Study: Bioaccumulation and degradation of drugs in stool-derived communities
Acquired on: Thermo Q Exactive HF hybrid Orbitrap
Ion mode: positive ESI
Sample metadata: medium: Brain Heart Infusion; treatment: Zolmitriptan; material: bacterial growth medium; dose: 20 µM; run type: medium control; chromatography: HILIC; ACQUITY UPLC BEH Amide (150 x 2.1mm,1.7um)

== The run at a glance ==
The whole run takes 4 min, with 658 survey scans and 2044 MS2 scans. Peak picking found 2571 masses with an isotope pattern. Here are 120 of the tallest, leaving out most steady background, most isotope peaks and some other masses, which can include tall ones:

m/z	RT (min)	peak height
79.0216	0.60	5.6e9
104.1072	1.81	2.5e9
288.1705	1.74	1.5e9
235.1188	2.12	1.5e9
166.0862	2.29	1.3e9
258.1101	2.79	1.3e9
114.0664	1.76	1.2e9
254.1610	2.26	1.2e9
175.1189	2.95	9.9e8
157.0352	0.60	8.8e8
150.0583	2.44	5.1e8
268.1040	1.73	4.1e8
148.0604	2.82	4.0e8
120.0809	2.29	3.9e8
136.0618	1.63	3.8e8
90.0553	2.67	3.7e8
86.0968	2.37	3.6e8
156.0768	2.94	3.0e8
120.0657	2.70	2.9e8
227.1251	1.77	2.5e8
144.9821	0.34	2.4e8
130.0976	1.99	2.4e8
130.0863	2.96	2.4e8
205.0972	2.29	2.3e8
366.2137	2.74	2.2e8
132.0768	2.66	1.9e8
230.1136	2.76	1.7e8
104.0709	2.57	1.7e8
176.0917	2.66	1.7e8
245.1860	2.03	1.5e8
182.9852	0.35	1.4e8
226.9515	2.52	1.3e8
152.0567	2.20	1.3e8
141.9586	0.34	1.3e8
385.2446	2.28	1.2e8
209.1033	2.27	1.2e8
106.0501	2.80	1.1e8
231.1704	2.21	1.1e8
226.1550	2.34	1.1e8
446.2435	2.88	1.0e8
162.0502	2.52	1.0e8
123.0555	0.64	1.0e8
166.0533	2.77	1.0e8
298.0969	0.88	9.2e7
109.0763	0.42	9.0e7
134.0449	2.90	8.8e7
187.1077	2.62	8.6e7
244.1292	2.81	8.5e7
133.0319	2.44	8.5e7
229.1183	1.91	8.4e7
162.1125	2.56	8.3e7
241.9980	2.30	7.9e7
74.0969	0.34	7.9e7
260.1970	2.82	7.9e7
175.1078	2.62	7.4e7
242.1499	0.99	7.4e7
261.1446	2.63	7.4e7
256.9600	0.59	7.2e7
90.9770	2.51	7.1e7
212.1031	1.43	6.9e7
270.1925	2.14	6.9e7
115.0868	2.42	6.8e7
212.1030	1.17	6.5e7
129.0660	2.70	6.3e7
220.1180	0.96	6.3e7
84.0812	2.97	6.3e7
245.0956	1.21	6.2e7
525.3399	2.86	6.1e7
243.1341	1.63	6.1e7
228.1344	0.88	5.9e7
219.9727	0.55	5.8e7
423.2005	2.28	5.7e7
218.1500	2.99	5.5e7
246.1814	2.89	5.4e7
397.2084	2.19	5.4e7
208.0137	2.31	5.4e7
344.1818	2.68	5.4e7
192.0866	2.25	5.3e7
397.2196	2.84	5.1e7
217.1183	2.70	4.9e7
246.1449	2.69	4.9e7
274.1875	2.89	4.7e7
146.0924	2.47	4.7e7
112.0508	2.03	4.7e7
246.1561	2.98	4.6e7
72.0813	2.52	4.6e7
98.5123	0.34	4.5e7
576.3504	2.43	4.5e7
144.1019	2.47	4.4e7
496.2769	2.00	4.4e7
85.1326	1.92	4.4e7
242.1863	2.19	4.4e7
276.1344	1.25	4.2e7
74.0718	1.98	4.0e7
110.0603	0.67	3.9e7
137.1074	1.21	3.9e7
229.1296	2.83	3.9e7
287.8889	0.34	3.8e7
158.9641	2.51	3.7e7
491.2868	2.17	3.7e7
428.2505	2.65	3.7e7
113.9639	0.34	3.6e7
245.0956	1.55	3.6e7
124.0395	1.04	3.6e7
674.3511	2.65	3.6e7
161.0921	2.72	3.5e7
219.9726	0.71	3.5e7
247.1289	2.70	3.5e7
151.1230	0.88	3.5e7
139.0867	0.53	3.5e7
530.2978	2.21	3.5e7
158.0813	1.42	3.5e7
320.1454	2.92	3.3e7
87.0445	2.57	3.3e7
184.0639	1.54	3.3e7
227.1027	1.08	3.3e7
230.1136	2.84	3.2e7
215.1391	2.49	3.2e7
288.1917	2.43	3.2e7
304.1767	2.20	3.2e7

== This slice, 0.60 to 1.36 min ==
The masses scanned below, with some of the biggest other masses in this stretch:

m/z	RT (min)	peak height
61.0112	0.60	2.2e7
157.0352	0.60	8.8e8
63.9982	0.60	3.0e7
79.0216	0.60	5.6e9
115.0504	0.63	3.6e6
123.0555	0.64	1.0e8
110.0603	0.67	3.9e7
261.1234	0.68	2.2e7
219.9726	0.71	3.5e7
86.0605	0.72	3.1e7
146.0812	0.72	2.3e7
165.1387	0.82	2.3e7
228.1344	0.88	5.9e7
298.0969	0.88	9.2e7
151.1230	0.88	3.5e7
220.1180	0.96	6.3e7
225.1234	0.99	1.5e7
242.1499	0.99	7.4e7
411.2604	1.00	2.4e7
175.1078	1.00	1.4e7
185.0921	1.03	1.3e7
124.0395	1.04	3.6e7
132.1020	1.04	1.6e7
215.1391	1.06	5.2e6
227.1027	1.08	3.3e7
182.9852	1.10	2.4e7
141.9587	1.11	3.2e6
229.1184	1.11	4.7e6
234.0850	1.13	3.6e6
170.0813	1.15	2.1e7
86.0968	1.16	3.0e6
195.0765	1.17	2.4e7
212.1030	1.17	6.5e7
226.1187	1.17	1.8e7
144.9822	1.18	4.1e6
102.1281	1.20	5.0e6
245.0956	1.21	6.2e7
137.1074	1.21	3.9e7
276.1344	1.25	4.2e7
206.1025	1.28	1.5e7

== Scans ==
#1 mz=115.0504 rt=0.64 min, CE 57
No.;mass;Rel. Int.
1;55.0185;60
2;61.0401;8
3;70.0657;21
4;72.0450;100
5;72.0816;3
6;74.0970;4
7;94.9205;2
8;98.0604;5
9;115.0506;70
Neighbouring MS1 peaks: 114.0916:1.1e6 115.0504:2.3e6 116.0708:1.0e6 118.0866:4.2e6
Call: Likely formula C4H6N2O2 ([M+H]+, ion C4H7N2O2+).
Structure candidates for C4H6N2O2 [M+H]+, most likely first:
N-carbamoylprop-2-enamide, C=CC(=O)NC(N)=O 12%
5,6-Dihydrouracil, O=C1CCNC(=O)N1 7%
none of these 81%
Peak formulas, by exact mass:
m/z 55.0185 C3H3O+ (loss of CH4N2O)
m/z 72.0450 C3H6NO+ (loss of HNCO)
m/z 115.0506 C4H7N2O2+ precursor

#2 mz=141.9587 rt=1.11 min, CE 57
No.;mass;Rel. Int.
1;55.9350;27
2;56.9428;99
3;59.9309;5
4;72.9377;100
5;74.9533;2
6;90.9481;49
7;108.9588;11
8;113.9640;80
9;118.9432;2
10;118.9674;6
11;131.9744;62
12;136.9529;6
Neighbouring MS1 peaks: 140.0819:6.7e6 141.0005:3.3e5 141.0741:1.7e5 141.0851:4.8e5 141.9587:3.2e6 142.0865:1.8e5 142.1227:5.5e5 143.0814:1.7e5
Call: Likely inorganic or metal-containing ion.

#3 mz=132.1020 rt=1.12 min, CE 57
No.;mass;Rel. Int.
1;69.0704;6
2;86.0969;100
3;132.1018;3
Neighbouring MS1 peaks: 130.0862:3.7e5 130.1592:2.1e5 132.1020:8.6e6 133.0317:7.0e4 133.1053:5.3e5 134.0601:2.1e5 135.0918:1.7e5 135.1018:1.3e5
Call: Likely formula C6H13NO2 ([M+H]+, ion C6H14NO2+). Class: Carboxylic acids and derivatives.
Structure candidates for C6H13NO2 [M+H]+, most likely first:
Leucine, CC(C)CC(N)C(=O)O 17%
Isoleucine, CCC(C)C(N)C(=O)O 7%
none of these 76%
Peak formulas, by exact mass:
m/z 69.0704 C5H9+ (loss of CH5NO2)
m/z 86.0969 C5H12N+ (loss of CH2O2)
m/z 132.1018 C6H14NO2+ precursor

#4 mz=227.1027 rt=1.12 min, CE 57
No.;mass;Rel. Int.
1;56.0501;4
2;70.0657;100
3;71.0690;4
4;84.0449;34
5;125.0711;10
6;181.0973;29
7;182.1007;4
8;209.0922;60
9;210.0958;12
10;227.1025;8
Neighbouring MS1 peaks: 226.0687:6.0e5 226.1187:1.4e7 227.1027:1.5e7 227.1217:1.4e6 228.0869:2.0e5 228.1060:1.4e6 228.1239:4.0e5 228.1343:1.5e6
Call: [M+H]+ of C10H14N2O4; a weak lead is Cyclo(Pro-Glu), O=C(O)CCC1NC(=O)C2CCCN2C1=O or something close to it. Class: Carboxylic acids and derivatives.
Peak formulas, by exact mass:
m/z 56.0501 C3H6N+
m/z 70.0657 C4H8N+
m/z 84.0449 C4H6NO+
m/z 125.0711 C6H9N2O+
m/z 181.0973 C9H13N2O2+ (loss of CH2O2)
m/z 209.0922 C10H13N2O3+ (loss of H2O)
m/z 227.1025 C10H15N2O4+ precursor

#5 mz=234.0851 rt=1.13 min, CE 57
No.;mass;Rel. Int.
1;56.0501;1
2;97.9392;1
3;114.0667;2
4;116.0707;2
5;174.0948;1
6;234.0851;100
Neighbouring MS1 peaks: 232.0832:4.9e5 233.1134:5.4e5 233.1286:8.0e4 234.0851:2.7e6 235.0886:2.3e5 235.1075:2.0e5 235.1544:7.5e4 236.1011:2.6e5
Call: Tentative composition C9H13N3NaO3+. Another ion of the same compound would help confirm this.
Peak formulas, by exact mass:
m/z 56.0501 C3H6N+
m/z 114.0667 C4H8N3O+
m/z 116.0707 C5H10NO2+
m/z 234.0851 C9H13N3NaO3+ precursor

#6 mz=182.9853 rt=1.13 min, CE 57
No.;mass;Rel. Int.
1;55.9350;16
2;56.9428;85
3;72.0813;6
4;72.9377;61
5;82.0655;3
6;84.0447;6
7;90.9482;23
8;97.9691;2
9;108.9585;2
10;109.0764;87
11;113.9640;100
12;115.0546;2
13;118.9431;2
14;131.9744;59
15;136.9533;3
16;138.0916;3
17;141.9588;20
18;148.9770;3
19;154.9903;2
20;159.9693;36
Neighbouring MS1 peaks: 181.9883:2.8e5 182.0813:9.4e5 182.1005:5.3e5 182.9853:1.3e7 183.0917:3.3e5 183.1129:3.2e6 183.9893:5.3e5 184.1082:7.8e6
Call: Likely inorganic or metal-containing ion.

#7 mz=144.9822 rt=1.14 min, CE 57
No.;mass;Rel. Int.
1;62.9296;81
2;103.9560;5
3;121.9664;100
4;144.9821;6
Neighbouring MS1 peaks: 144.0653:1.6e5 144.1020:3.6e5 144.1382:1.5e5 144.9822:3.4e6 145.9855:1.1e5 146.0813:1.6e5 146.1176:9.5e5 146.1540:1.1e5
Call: Likely inorganic or metal-containing ion.

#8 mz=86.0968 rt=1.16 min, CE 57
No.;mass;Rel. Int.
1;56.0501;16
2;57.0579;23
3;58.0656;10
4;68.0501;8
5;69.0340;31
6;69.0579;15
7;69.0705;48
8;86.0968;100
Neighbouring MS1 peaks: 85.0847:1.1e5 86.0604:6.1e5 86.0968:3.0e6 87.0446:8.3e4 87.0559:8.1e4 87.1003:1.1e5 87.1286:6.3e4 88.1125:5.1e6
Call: Likely formula C5H11N ([M+H]+, ion C5H12N+).
Structure candidates for C5H11N [M+H]+, most likely first:
pentan-2-imine, CCCC(C)=N 15%
Piperidine, C1CCNCC1 10%
none of these 75%
Peak formulas, by exact mass:
m/z 56.0501 C3H6N+ (loss of C2H6)
m/z 58.0656 C3H8N+ (loss of C2H4)
m/z 69.0705 C5H9+ (loss of NH3)
m/z 86.0968 C5H12N+ precursor

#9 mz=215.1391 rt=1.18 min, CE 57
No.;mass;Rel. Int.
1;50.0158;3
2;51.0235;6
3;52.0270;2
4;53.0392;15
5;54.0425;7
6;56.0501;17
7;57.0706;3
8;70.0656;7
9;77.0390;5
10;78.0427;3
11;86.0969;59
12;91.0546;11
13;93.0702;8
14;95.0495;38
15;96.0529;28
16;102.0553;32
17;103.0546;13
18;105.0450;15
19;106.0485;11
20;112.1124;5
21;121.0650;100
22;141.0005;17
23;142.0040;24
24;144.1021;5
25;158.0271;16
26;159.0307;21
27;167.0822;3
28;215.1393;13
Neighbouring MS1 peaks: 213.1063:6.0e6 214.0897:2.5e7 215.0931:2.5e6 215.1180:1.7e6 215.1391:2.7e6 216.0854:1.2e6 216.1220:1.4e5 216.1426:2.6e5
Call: Likely formula C10H18N2O3 ([M+H]+, ion C10H19N2O3+). A better scan would help confirm this. The spectrum may be mixed.
Peak formulas, by exact mass:
m/z 51.0235 C4H3+
m/z 53.0392 C4H5+
m/z 56.0501 C3H6N+
m/z 70.0656 C4H8N+
m/z 77.0390 C6H5+
m/z 86.0969 C5H12N+
m/z 91.0546 C7H7+
m/z 93.0702 C7H9+
m/z 95.0495 C6H7O+
m/z 102.0553 C4H8NO2+
m/z 103.0546 C8H7+
m/z 105.0450 C6H5N2+
m/z 112.1124 C7H14N+
m/z 121.0650 C8H9O+
m/z 144.1021 C7H14NO2+ (loss of C3H5NO)
m/z 215.1393 C10H19N2O3+ precursor

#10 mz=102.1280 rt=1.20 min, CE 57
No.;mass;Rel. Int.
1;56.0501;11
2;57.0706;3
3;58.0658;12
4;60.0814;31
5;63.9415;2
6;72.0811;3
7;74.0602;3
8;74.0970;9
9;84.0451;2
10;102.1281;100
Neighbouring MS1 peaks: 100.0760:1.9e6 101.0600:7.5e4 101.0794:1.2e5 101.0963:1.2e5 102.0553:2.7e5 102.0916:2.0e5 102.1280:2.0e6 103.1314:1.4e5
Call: The ion is C6H16N+. Class: Organonitrogen compounds. A better scan would help confirm this.
Peak formulas, by exact mass:
m/z 57.0706 C4H9+ (loss of C2H7N)
m/z 58.0658 C3H8N+ (loss of C3H8)
m/z 60.0814 C3H10N+ (loss of C3H6)
m/z 72.0811 C4H10N+ (loss of C2H6)
m/z 74.0970 C4H12N+ (loss of C2H4)
m/z 102.1281 C6H16N+ precursor

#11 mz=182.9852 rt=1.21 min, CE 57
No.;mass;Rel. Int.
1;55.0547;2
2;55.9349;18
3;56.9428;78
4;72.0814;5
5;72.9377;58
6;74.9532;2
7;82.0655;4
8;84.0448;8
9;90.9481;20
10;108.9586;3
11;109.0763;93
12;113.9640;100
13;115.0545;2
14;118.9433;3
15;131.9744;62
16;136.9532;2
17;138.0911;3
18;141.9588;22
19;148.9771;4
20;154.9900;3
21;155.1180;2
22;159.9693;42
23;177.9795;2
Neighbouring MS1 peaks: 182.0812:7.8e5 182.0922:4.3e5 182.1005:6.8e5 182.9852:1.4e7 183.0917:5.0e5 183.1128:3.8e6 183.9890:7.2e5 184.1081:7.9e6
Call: Likely inorganic or metal-containing ion.

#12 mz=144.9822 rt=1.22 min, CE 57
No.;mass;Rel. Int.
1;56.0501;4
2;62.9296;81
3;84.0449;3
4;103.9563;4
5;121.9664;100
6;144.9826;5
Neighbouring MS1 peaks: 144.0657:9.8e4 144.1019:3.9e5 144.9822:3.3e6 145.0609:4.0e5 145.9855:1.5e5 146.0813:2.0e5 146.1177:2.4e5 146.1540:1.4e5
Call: Likely inorganic or metal-containing ion.

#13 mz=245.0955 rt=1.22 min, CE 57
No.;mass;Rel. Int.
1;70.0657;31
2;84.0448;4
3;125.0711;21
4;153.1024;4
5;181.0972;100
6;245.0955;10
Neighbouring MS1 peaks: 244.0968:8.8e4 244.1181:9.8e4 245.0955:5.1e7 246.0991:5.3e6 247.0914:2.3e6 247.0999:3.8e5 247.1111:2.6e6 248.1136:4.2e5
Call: [M+H]+ of C10H16N2O3S; a weak lead is Cyclo(L-Pro-OMet), C[S+]([O-])CCC1NC(=O)C2CCCN2C1=O or something close to it. Class: Carboxylic acids and derivatives.
Peak formulas, by exact mass:
m/z 70.0657 C4H8N+
m/z 84.0448 C4H6NO+
m/z 125.0711 C6H9N2O+
m/z 181.0972 C9H13N2O2+ (loss of CH4OS)
m/z 245.0955 C10H17N2O3S+ precursor

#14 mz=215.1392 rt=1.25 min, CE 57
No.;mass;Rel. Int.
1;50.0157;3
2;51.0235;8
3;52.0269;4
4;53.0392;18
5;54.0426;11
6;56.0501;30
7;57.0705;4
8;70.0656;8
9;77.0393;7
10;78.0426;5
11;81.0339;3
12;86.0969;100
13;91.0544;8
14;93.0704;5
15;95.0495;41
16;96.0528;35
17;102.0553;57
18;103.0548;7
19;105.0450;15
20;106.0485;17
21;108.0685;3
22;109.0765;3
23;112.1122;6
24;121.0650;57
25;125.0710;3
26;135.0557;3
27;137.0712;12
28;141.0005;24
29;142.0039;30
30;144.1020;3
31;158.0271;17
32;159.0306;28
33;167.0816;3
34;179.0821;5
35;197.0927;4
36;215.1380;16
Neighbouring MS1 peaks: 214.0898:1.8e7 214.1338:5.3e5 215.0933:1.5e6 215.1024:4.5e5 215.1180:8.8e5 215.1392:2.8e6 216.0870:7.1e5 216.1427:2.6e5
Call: Tentative composition C10H19N2O3+. A better scan would help confirm this. The spectrum may be mixed.
Peak formulas, by exact mass:
m/z 51.0235 C4H3+
m/z 53.0392 C4H5+
m/z 56.0501 C3H6N+
m/z 57.0705 C4H9+
m/z 70.0656 C4H8N+
m/z 77.0393 C6H5+
m/z 86.0969 C5H12N+
m/z 91.0544 C7H7+
m/z 93.0704 C7H9+
m/z 95.0495 C6H7O+
m/z 102.0553 C4H8NO2+
m/z 103.0548 C8H7+
m/z 105.0450 C6H5N2+
m/z 112.1122 C7H14N+
m/z 121.0650 C8H9O+
m/z 137.0712 C7H9N2O+
m/z 215.1380 C10H19N2O3+ precursor

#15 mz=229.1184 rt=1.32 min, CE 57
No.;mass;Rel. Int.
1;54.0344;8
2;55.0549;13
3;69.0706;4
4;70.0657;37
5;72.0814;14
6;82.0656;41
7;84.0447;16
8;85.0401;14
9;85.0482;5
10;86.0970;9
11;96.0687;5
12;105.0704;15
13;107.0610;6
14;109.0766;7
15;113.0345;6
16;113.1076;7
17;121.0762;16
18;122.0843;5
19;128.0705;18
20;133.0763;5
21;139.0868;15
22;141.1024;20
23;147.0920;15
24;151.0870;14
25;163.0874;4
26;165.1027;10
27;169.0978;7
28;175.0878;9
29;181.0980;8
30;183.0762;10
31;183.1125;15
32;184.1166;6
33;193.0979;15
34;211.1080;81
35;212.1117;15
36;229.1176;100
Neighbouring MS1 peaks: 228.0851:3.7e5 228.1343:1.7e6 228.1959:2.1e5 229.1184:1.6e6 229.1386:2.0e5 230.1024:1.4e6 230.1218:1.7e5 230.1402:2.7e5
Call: Likely formula C10H16N2O4 ([M+H]+, ion C10H17N2O4+).
Structure candidates for C10H16N2O4 [M+H]+, most likely first:
1-(5,6-dimethylpyrazin-2-yl)butane-1,2,3,4-tetrol, Cc1ncc(C(O)C(O)C(O)CO)nc1C 14%
none of these 86%
Peak formulas, by exact mass:
m/z 54.0344 C3H4N+
m/z 55.0549 C4H7+
m/z 69.0706 C5H9+
m/z 70.0657 C4H8N+
m/z 72.0814 C4H10N+
m/z 82.0656 C5H8N+
m/z 84.0447 C4H6NO+
m/z 85.0401 C3H5N2O+
m/z 86.0970 C5H12N+
m/z 105.0704 C8H9+
m/z 107.0610 C6H7N2+
m/z 109.0766 C6H9N2+
m/z 113.0345 C4H5N2O2+
m/z 113.1076 C6H13N2+
m/z 121.0762 C7H9N2+
m/z 128.0705 C6H10NO2+
m/z 133.0763 C8H9N2+
m/z 139.0868 C7H11N2O+ (loss of C3H6O3)
m/z 141.1024 C7H13N2O+ (loss of C3H4O3)
m/z 147.0920 C9H11N2+
m/z 151.0870 C8H11N2O+ (loss of C2H6O3)
m/z 163.0874 C9H11N2O+
m/z 165.1027 C9H13N2O+ (loss of CH2O2 + H2O)
m/z 169.0978 C8H13N2O2+ (loss of C2H4O2)
m/z 175.0878 C10H11N2O+ (loss of 3 H2O)
m/z 181.0980 C9H13N2O2+ (loss of CH4O2)
m/z 183.0762 C8H11N2O3+ (loss of C2H6O)
m/z 183.1125 C9H15N2O2+ (loss of CH2O2)
m/z 193.0979 C10H13N2O2+ (loss of 2 H2O)
m/z 211.1080 C10H15N2O3+ (loss of H2O)
m/z 229.1176 C10H17N2O4+ precursor

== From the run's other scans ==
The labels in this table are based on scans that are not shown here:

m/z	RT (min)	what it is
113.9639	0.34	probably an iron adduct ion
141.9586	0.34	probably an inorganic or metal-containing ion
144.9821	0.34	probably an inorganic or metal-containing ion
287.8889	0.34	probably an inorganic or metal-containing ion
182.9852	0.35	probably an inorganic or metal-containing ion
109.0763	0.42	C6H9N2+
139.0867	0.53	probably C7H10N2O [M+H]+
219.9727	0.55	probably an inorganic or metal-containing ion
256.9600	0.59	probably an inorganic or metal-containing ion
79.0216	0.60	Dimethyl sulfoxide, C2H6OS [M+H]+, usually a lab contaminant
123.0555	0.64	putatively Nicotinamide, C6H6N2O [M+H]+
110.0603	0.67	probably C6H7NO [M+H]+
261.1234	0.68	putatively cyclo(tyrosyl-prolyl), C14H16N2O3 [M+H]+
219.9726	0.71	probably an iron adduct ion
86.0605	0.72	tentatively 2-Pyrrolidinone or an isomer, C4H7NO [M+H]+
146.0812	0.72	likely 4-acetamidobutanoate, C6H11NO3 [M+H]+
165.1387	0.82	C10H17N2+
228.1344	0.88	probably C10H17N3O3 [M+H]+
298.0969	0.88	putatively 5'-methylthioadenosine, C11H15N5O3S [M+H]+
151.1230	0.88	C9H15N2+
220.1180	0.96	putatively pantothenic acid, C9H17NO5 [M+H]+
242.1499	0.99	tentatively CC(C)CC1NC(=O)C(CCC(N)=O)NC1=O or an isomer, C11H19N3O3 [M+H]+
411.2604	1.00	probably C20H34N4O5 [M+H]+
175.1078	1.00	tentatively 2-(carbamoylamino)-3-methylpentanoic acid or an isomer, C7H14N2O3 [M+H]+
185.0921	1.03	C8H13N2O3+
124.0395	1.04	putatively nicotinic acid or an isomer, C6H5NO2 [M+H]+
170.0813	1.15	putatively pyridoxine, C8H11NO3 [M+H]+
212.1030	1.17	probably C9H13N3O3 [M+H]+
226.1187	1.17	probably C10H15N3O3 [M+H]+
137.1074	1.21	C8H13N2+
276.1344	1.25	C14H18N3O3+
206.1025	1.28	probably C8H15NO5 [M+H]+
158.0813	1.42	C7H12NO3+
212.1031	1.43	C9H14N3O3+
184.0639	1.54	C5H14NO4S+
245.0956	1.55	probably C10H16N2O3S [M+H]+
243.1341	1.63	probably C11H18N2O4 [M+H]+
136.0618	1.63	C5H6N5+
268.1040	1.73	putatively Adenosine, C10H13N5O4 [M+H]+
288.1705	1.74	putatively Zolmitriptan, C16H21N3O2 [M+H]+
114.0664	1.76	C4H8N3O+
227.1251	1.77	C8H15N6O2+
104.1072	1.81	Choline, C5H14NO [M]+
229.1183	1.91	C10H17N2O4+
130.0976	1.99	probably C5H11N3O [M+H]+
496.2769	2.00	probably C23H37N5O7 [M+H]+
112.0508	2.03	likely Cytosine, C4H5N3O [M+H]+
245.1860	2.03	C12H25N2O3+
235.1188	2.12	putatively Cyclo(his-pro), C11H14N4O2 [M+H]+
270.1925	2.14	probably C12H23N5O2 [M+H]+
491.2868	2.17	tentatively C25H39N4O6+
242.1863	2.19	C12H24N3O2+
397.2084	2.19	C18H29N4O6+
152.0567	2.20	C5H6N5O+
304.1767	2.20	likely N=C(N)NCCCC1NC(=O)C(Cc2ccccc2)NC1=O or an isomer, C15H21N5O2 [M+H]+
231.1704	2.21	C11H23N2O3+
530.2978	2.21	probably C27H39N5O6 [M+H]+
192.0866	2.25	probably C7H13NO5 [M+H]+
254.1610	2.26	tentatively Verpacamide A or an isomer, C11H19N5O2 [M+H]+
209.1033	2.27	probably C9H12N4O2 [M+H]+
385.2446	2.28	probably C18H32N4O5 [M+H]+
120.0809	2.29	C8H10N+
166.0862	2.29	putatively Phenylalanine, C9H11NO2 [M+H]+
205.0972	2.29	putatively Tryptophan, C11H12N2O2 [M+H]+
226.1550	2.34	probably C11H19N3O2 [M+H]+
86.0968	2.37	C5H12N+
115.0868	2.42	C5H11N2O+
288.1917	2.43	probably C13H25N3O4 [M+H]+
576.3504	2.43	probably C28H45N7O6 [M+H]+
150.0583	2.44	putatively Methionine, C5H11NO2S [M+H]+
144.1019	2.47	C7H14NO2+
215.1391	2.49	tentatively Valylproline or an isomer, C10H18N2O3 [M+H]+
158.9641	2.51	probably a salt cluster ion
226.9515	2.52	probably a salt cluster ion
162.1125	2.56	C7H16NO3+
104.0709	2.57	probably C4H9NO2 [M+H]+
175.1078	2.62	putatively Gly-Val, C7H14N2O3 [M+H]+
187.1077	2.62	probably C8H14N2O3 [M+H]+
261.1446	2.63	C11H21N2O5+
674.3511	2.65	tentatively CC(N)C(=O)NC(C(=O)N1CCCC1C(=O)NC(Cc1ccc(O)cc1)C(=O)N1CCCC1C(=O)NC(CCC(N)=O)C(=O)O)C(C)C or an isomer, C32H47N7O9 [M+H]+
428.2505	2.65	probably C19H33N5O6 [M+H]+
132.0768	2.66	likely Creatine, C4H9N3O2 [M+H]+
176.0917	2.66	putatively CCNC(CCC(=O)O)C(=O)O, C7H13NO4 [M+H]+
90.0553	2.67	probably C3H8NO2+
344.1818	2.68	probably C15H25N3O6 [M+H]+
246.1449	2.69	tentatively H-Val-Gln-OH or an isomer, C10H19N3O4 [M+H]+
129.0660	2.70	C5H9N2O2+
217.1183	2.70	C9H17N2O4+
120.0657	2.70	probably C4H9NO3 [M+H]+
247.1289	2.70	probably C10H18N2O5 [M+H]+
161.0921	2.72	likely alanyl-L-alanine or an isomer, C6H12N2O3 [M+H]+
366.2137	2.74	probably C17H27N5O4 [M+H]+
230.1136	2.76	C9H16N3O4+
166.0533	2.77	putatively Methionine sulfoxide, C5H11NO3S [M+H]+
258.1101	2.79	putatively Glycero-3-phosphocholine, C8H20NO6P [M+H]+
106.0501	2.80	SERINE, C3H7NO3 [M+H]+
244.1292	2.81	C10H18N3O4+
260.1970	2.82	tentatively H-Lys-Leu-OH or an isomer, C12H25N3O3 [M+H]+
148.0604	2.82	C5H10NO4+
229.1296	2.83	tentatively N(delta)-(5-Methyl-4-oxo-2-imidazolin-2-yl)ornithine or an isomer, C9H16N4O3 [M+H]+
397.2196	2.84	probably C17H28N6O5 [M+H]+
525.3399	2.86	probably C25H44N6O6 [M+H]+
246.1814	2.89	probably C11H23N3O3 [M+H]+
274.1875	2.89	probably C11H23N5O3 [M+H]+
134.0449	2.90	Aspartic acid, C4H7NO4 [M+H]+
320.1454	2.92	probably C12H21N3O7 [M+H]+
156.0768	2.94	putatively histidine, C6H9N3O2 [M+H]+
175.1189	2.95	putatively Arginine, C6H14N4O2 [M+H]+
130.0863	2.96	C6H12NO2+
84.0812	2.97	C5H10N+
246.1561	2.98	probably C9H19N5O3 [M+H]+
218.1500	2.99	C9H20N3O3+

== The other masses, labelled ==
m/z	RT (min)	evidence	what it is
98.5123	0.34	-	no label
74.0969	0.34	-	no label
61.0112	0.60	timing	probably [M+H-H2O]+ of the molecule that gives 79.0216 (Dimethyl sulfoxide), usually a lab contaminant
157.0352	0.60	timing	probably [2M+H]+ of the molecule that gives 79.0216 (Dimethyl sulfoxide), usually a lab contaminant
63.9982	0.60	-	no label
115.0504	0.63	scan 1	probably C4H6N2O2 [M+H]+
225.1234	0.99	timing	probably [M+H-NH3]+ of the molecule that gives 242.1499 (tentatively CC(C)CC1NC(=O)C(CCC(N)=O)NC1=O or an isomer)
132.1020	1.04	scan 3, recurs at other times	probably C6H13NO2 [M+H]+ (perhaps background, or a peak's tail)
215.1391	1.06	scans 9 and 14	probably C10H18N2O3 [M+H]+ (the spectrum may be mixed)
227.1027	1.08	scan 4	tentatively Cyclo(Pro-Glu) or an isomer, C10H14N2O4 [M+H]+
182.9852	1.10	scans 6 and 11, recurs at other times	probably an inorganic or metal-containing ion (perhaps background, or a peak's tail)
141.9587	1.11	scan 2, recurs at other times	probably an inorganic or metal-containing ion (perhaps background, or a peak's tail)
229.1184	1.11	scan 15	probably C10H16N2O4 [M+H]+
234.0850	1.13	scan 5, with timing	probably [M+Na]+ of the molecule that gives 212.1030 (C9H13N3O3)
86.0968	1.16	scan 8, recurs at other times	probably C5H11N [M+H]+ (perhaps background, or a peak's tail)
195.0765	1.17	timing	probably [M+H-NH3]+ of the molecule that gives 212.1030 (C9H13N3O3)
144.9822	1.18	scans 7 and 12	probably an inorganic or metal-containing ion
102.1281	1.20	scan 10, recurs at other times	probably C6H16N+ (perhaps background, or a peak's tail)
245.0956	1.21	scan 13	tentatively Cyclo(L-Pro-OMet) or an isomer, C10H16N2O3S [M+H]+
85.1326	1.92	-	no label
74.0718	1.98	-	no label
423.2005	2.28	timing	probably [M+K]+ of the molecule that gives 385.2446 (C18H32N4O5)
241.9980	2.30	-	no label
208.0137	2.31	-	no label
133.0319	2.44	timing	probably [M+H-NH3]+ of the molecule that gives 150.0583 (putatively Methionine)
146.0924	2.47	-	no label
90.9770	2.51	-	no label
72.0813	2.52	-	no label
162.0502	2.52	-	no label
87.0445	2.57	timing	probably [M+H-NH3]+ of the molecule that gives 104.0709 (C4H9NO2)
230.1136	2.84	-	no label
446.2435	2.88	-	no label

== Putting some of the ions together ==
- At 0.60 min, 3 masses probably come from one molecule, Dimethyl sulfoxide (C2H6OS), usually a lab contaminant: 79.0216 [M+H]+, 61.0112 [M+H-H2O]+ and 157.0352 [2M+H]+.
- At 0.99 min, 2 masses probably come from one molecule, tentatively CC(C)CC1NC(=O)C(CCC(N)=O)NC1=O or an isomer (C11H19N3O3): 242.1499 [M+H]+ and 225.1234 [M+H-NH3]+.
- At 1.17 min, 3 masses probably come from one molecule, C9H13N3O3: 212.1030 [M+H]+, 234.0850 [M+Na]+ and 195.0765 [M+H-NH3]+.
- At 2.28 min, 2 masses probably come from one molecule, C18H32N4O5: 385.2446 [M+H]+ and 423.2005 [M+K]+.
- At 2.44 min, 2 masses probably come from one molecule, putatively Methionine (C5H11NO2S): 150.0583 [M+H]+ and 133.0319 [M+H-NH3]+.
- At 2.57 min, 2 masses probably come from one molecule, C4H9NO2: 104.0709 [M+H]+ and 87.0445 [M+H-NH3]+.